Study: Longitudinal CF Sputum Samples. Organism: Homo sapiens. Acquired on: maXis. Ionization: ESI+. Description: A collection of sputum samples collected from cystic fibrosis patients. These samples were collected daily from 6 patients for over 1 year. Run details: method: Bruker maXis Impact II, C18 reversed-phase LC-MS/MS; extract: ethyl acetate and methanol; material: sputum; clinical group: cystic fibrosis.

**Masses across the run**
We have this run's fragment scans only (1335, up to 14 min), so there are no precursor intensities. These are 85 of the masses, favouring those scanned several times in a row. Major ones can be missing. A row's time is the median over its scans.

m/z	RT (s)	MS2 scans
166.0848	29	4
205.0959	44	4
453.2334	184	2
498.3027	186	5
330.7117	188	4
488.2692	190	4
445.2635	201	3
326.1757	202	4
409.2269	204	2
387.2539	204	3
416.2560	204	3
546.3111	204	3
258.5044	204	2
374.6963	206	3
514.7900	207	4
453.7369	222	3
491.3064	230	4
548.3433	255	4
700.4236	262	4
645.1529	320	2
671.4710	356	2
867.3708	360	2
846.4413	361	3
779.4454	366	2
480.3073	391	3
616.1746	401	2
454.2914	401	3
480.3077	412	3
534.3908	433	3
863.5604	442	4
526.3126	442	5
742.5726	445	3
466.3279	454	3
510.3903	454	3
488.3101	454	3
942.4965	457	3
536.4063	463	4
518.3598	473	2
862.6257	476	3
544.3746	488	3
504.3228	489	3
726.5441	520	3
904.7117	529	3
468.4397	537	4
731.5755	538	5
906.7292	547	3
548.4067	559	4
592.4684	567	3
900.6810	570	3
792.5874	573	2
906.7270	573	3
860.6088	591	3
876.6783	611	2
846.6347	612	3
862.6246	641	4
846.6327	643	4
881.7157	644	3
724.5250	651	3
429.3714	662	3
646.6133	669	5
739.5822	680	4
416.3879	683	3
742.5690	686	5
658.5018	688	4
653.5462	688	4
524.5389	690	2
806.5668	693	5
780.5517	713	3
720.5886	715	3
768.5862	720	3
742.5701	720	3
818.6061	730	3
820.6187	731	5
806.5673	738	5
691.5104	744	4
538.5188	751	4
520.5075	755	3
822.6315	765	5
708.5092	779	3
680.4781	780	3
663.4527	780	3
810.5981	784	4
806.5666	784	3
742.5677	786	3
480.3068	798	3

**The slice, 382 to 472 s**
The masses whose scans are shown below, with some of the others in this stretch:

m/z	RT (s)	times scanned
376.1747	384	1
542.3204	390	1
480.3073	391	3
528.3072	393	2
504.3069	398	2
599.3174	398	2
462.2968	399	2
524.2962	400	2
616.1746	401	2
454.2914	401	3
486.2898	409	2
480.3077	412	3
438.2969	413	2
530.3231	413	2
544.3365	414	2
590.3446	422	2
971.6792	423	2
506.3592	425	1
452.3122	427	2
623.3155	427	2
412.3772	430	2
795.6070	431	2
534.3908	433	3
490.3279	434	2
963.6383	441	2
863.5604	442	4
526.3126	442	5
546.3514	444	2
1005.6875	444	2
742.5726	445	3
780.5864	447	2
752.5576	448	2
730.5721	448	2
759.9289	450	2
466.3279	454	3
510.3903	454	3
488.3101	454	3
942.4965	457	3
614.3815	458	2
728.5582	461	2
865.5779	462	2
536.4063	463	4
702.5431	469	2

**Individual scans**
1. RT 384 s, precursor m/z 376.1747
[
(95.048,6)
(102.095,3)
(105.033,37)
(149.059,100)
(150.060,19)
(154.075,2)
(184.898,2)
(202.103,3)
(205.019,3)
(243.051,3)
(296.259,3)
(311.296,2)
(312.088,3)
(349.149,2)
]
[M+NH4]+ of C20H22O6: Triethylene glycol dibenzoate, O=C(OCCOCCOCCOC(=O)c1ccccc1)c1ccccc1. Class: Benzene and substituted derivatives.
Candidates for C20H22O6 [M+NH4]+, with the chance of each: 0.96 Triethylene glycol dibenzoate, O=C(OCCOCCOCCOC(=O)c1ccccc1)c1ccccc1; 0.04 something else
Assigned peaks: m/z 95.048 C6H7O+; m/z 105.033 C7H5O+ benzoyl; m/z 149.059 C9H9O2+ (piece *CCOC(=O)c1ccccc1)

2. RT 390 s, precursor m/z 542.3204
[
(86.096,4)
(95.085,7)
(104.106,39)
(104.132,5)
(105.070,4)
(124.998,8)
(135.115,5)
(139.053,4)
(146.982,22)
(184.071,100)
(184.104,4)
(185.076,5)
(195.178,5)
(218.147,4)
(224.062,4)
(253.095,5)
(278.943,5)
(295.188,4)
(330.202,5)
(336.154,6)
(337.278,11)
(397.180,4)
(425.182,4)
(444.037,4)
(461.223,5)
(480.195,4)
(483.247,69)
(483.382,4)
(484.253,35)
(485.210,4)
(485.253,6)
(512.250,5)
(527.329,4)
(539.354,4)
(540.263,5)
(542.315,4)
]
Ion formula C26H50NNaO7P+; adduct and structure open. Class: Glycerophospholipids.
Assigned peaks: m/z 86.096 C5H12N+; m/z 95.085 C7H11+; m/z 104.106 C5H14NO+; m/z 135.115 C10H15+; m/z 139.053 C11H7+; m/z 146.982 C4H4O4P+; m/z 295.188 C17H27O4+; m/z 336.154 C14H27NO6P+; m/z 483.247 C23H41NaO7P+; m/z 542.315 C26H50NNaO7P+ precursor

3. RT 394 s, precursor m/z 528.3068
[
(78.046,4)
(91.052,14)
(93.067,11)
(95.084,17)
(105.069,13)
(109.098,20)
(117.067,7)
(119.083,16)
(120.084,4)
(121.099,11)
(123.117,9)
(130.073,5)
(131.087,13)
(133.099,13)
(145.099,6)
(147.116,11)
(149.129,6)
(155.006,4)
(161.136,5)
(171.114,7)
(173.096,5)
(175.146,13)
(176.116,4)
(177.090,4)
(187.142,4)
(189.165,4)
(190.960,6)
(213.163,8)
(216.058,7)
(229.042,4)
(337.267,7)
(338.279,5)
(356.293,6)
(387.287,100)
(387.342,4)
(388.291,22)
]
Ion formula C27H47NO7P+; adduct and structure open.
Assigned peaks: m/z 91.052 C7H7+; m/z 95.084 C7H11+; m/z 105.069 C8H9+; m/z 119.083 C9H11+; m/z 121.099 C9H13+; m/z 123.117 C9H15+; m/z 133.099 C10H13+; m/z 145.099 C11H13+; m/z 147.116 C11H15+; m/z 175.146 C13H19+; m/z 177.090 C11H13O2+; m/z 213.163 C16H21+; m/z 338.279 C17H41NO3P+; m/z 356.293 C24H38NO+; m/z 387.287 C25H39O3+

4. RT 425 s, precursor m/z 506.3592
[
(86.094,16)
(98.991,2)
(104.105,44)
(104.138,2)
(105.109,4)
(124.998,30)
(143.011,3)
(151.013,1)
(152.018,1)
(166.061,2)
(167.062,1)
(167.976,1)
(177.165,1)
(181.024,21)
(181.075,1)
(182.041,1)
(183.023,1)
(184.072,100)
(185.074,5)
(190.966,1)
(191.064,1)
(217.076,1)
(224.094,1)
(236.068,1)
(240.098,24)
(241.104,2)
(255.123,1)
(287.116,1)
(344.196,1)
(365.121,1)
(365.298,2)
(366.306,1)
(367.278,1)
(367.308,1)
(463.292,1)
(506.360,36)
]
Ion formula C26H53NO6P+; adduct and structure open. Class: Glycerophospholipids.
Assigned peaks: m/z 104.105 C5H14NO+; m/z 124.998 C2H6O4P+; m/z 181.024 C5H10O5P+; m/z 184.072 C5H15NO4P+; m/z 240.098 C8H19NO5P+; m/z 506.360 C26H53NO6P+ precursor

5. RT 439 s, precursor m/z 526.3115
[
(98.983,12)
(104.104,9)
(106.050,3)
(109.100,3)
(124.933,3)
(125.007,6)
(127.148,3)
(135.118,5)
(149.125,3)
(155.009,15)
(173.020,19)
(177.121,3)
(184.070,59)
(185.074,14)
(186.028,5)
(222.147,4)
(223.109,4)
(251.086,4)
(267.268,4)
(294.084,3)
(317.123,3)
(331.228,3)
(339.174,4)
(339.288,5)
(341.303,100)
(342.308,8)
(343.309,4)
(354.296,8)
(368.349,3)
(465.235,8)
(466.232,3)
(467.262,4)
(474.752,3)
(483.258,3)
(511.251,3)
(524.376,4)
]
Ion formula C24H49NO9P+; adduct and structure open. Class: Glycerophospholipids.
Assigned peaks: m/z 98.983 H4O4P+; m/z 155.009 C3H8O5P+; m/z 173.020 C3H10O6P+; m/z 186.028 C7H9NO3P+; m/z 339.288 C21H39O3+; m/z 341.303 C21H41O3+; m/z 354.296 C21H40NO3+

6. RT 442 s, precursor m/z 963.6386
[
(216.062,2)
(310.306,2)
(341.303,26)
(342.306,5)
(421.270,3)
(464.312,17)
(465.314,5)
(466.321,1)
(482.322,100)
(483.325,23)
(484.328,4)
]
Ion formula C46H97N2O14P2+; adduct and structure open. Class: Glycerophospholipids.

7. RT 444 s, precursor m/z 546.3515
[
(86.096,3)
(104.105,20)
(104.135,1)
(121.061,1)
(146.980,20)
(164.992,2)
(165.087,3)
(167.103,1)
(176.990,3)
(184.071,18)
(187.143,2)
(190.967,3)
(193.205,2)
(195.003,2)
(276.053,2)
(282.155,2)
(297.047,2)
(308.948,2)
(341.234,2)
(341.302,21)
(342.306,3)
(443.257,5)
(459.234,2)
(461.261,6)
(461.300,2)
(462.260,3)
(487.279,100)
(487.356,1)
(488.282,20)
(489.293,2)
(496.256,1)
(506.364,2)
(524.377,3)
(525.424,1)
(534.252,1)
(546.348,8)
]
[M+Na]+ of C26H54NO7P. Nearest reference: LPC 18:0; the fit is partial. Belongs to lysophosphatidylcholine.
Assigned peaks: m/z 104.105 C5H14NO+; m/z 146.980 C2H5NaO4P+; m/z 176.990 C3H7NaO5P+; m/z 341.302 C21H41O3+; m/z 487.279 C23H45NaO7P+; m/z 546.348 C26H54NNaO7P+ precursor

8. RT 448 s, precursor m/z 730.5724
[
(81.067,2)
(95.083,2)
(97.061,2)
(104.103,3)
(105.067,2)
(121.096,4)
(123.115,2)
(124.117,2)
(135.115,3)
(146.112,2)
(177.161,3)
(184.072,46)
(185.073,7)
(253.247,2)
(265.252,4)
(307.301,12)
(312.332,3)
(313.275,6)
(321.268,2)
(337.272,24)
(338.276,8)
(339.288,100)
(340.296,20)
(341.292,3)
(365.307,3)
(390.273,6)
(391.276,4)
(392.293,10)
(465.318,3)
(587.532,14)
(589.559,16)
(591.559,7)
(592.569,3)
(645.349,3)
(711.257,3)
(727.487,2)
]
Ion formula C41H81NO7P+; adduct and structure open. Class: Glycerophospholipids.
Assigned peaks: m/z 184.072 C5H15NO4P+; m/z 337.272 C21H37O3+; m/z 339.288 C21H39O3+; m/z 340.296 C24H38N+; m/z 392.293 C27H38NO+; m/z 587.532 C39H71O3+; m/z 589.559 C36H78O3P+

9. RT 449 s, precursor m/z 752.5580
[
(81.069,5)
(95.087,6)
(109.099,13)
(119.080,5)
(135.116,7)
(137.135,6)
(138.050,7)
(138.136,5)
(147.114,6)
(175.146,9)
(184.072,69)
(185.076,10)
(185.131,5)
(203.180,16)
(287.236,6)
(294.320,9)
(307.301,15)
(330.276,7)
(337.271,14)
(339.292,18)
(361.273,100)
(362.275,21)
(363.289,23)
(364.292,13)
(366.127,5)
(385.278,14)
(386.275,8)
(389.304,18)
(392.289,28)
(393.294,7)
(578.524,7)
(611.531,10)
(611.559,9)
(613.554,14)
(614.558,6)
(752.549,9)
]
Ion formula C41H80NNaO7P+; adduct and structure open. Class: Glycerophospholipids. Another ion of the same compound would help confirm this.
Assigned peaks: m/z 81.069 C6H9+; m/z 109.099 C8H13+; m/z 135.116 C10H15+; m/z 138.050 C5H9NNaO2+; m/z 175.146 C13H19+; m/z 185.131 C14H17+; m/z 287.236 C20H31O+; m/z 330.276 C22H36NO+; m/z 337.271 C21H37O3+; m/z 363.289 C26H37N+•; m/z 386.275 C19H42NNaO3P+; m/z 611.531 C39H72NaO3+; m/z 752.549 C41H80NNaO7P+ precursor

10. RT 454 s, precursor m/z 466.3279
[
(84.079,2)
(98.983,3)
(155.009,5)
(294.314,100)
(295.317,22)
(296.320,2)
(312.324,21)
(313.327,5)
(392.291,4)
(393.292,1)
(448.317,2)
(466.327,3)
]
Ion formula C23H49NO6P+; adduct and structure open. Class: Glycerophospholipids.
Assigned peaks: m/z 155.009 C3H8O5P+; m/z 294.314 C20H40N+; m/z 312.324 C20H42NO+; m/z 392.291 C20H43NO4P+; m/z 466.327 C23H49NO6P+ precursor

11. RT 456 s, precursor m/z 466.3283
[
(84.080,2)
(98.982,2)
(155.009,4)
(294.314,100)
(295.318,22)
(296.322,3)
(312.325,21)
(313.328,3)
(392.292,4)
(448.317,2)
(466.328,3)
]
Ion formula C23H49NO6P+; adduct and structure open. Class: Glycerophospholipids.
Assigned peaks: m/z 155.009 C3H8O5P+; m/z 294.314 C20H40N+; m/z 312.325 C20H42NO+; m/z 466.328 C23H49NO6P+ precursor

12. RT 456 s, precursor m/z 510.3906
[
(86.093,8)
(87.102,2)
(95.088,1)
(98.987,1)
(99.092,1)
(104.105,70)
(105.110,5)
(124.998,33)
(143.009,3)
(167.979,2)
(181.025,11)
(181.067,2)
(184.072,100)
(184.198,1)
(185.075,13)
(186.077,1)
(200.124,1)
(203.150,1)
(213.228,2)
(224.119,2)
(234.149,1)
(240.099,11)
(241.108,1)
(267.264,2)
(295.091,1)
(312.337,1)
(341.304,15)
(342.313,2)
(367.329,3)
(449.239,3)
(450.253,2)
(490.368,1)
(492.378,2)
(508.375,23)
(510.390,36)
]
Level 3: C26H56NO6P | [M+H]+ | LPC O-18:0 or isomer. (ether lysophosphatidylcholine).
Assigned peaks: m/z 104.105 C5H14NO+; m/z 124.998 C2H6O4P+; m/z 184.072 C5H15NO4P+; m/z 510.390 C26H57NO6P+ precursor

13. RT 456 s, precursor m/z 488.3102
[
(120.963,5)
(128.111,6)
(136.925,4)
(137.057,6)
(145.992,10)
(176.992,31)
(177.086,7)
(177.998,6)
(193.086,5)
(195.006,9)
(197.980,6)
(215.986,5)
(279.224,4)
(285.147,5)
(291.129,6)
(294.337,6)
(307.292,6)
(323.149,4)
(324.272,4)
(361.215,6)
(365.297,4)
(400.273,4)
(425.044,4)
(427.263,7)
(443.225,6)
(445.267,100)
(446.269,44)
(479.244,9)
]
Tentatively the lipid LPE O-18:1 (C23H48NO6P, [M+Na]+). This scan alone may not settle the call.
Assigned peaks: m/z 137.057 C6H10NaO2+; m/z 291.129 C11H25NaO5P+; m/z 307.292 C19H40NaO+; m/z 365.297 C21H42NaO3+; m/z 445.267 C21H43NaO6P+

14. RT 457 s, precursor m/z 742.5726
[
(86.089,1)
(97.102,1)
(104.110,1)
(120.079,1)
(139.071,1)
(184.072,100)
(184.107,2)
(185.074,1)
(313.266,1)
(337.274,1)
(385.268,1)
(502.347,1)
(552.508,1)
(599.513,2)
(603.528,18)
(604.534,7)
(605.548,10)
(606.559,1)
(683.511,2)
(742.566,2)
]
ether phosphatidylcholine; PC O-34:3; C42H80NO7P; [M+H]+.
Assigned peaks: m/z 184.072 C5H15NO4P+; m/z 603.528 C39H71O4+; m/z 605.548 C39H73O4+; m/z 742.566 C42H81NO7P+ precursor

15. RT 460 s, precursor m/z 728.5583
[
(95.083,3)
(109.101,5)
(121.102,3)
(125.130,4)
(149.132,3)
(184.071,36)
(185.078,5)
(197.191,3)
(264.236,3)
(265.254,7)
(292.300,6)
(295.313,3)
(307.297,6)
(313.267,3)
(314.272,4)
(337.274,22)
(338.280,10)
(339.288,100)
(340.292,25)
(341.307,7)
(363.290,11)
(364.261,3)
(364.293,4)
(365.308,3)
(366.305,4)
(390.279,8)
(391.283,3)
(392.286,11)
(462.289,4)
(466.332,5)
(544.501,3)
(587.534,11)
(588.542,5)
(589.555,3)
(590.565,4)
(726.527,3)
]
Ion formula C41H79NO7P+; adduct and structure open. Class: Glycerophospholipids.
Assigned peaks: m/z 109.101 C8H13+; m/z 184.071 C5H15NO4P+; m/z 185.078 C9H13O4+; m/z 307.297 C21H39O+; m/z 337.274 C24H35N+•; m/z 339.288 C21H39O3+; m/z 363.290 C26H37N+•; m/z 392.286 C20H43NO4P+; m/z 587.534 C39H71O3+; m/z 588.542 C35H75NO3P+

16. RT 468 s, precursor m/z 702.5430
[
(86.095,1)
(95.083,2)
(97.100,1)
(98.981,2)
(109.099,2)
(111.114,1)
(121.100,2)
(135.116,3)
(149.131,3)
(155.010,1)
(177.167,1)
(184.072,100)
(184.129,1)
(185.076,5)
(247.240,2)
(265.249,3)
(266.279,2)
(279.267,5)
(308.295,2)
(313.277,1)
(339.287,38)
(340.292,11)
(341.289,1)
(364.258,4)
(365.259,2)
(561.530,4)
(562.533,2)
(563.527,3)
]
Ion formula C39H77NO7P+; adduct and structure open. Class: Glycerophospholipids.
Assigned peaks: m/z 184.072 C5H15NO4P+; m/z 279.267 C19H35O+; m/z 339.287 C21H39O3+; m/z 561.530 C34H74O3P+

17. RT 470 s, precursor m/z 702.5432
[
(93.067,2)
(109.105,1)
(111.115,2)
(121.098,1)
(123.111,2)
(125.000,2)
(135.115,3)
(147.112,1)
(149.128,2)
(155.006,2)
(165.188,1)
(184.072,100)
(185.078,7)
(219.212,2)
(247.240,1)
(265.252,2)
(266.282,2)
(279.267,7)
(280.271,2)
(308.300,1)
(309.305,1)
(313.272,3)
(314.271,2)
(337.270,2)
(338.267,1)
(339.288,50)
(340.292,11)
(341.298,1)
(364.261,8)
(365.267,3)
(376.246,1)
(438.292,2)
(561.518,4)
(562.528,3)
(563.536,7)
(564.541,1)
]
Ion formula C39H77NO7P+; adduct and structure open.
Assigned peaks: m/z 184.072 C5H15NO4P+; m/z 279.267 C19H35O+; m/z 339.288 C21H39O3+; m/z 364.261 C25H34NO+; m/z 563.536 C37H71O3+

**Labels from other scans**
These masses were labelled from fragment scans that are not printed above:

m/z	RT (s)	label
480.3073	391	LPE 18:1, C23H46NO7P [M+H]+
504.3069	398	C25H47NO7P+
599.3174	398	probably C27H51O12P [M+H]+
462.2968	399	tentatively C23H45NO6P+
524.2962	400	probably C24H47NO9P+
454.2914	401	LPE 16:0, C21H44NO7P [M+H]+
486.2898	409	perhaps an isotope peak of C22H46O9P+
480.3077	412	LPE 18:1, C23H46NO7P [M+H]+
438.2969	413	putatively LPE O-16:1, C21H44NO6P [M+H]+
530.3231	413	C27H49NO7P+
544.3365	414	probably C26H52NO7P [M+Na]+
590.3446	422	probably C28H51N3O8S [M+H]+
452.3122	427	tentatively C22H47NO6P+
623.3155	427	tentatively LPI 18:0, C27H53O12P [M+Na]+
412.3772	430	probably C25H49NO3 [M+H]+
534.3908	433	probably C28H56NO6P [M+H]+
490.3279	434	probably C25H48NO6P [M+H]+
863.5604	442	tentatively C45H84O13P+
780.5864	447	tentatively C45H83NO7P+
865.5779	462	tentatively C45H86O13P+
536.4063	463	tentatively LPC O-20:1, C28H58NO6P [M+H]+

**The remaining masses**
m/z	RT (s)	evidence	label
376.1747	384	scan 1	Triethylene glycol dibenzoate, C20H22O6 [M+NH4]+, usually a lab contaminant
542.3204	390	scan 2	C26H50NNaO7P+
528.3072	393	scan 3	C27H47NO7P+
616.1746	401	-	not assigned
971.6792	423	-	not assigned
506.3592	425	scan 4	C26H53NO6P+
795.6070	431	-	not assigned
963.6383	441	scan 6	C46H97N2O14P2+
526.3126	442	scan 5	C24H49NO9P+
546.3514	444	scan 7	tentatively LPC 18:0 or an isomer, C26H54NO7P [M+Na]+
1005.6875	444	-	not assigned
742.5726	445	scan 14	PC O-34:3, C42H80NO7P [M+H]+
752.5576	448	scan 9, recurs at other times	probably C41H80NNaO7P+ (perhaps background, or a peak's tail)
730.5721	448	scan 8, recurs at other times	C41H81NO7P+ (perhaps background, or a peak's tail)
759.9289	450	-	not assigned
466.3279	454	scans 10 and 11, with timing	probably [M+H]+ of the molecule that gives 488.3101 (tentatively LPE O-18:1)
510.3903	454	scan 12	tentatively LPC O-18:0 or an isomer, C26H56NO6P [M+H]+
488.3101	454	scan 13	tentatively LPE O-18:1, C23H48NO6P [M+Na]+
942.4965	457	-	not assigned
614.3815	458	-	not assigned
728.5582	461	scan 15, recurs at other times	C41H79NO7P+ (perhaps background, or a peak's tail)
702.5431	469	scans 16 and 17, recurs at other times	C39H77NO7P+ (perhaps background, or a peak's tail)

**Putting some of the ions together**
- At 454 s, 2 masses probably come from one molecule, tentatively LPE O-18:1 (C23H48NO6P): 488.3101 [M+Na]+ and 466.3279 [M+H]+.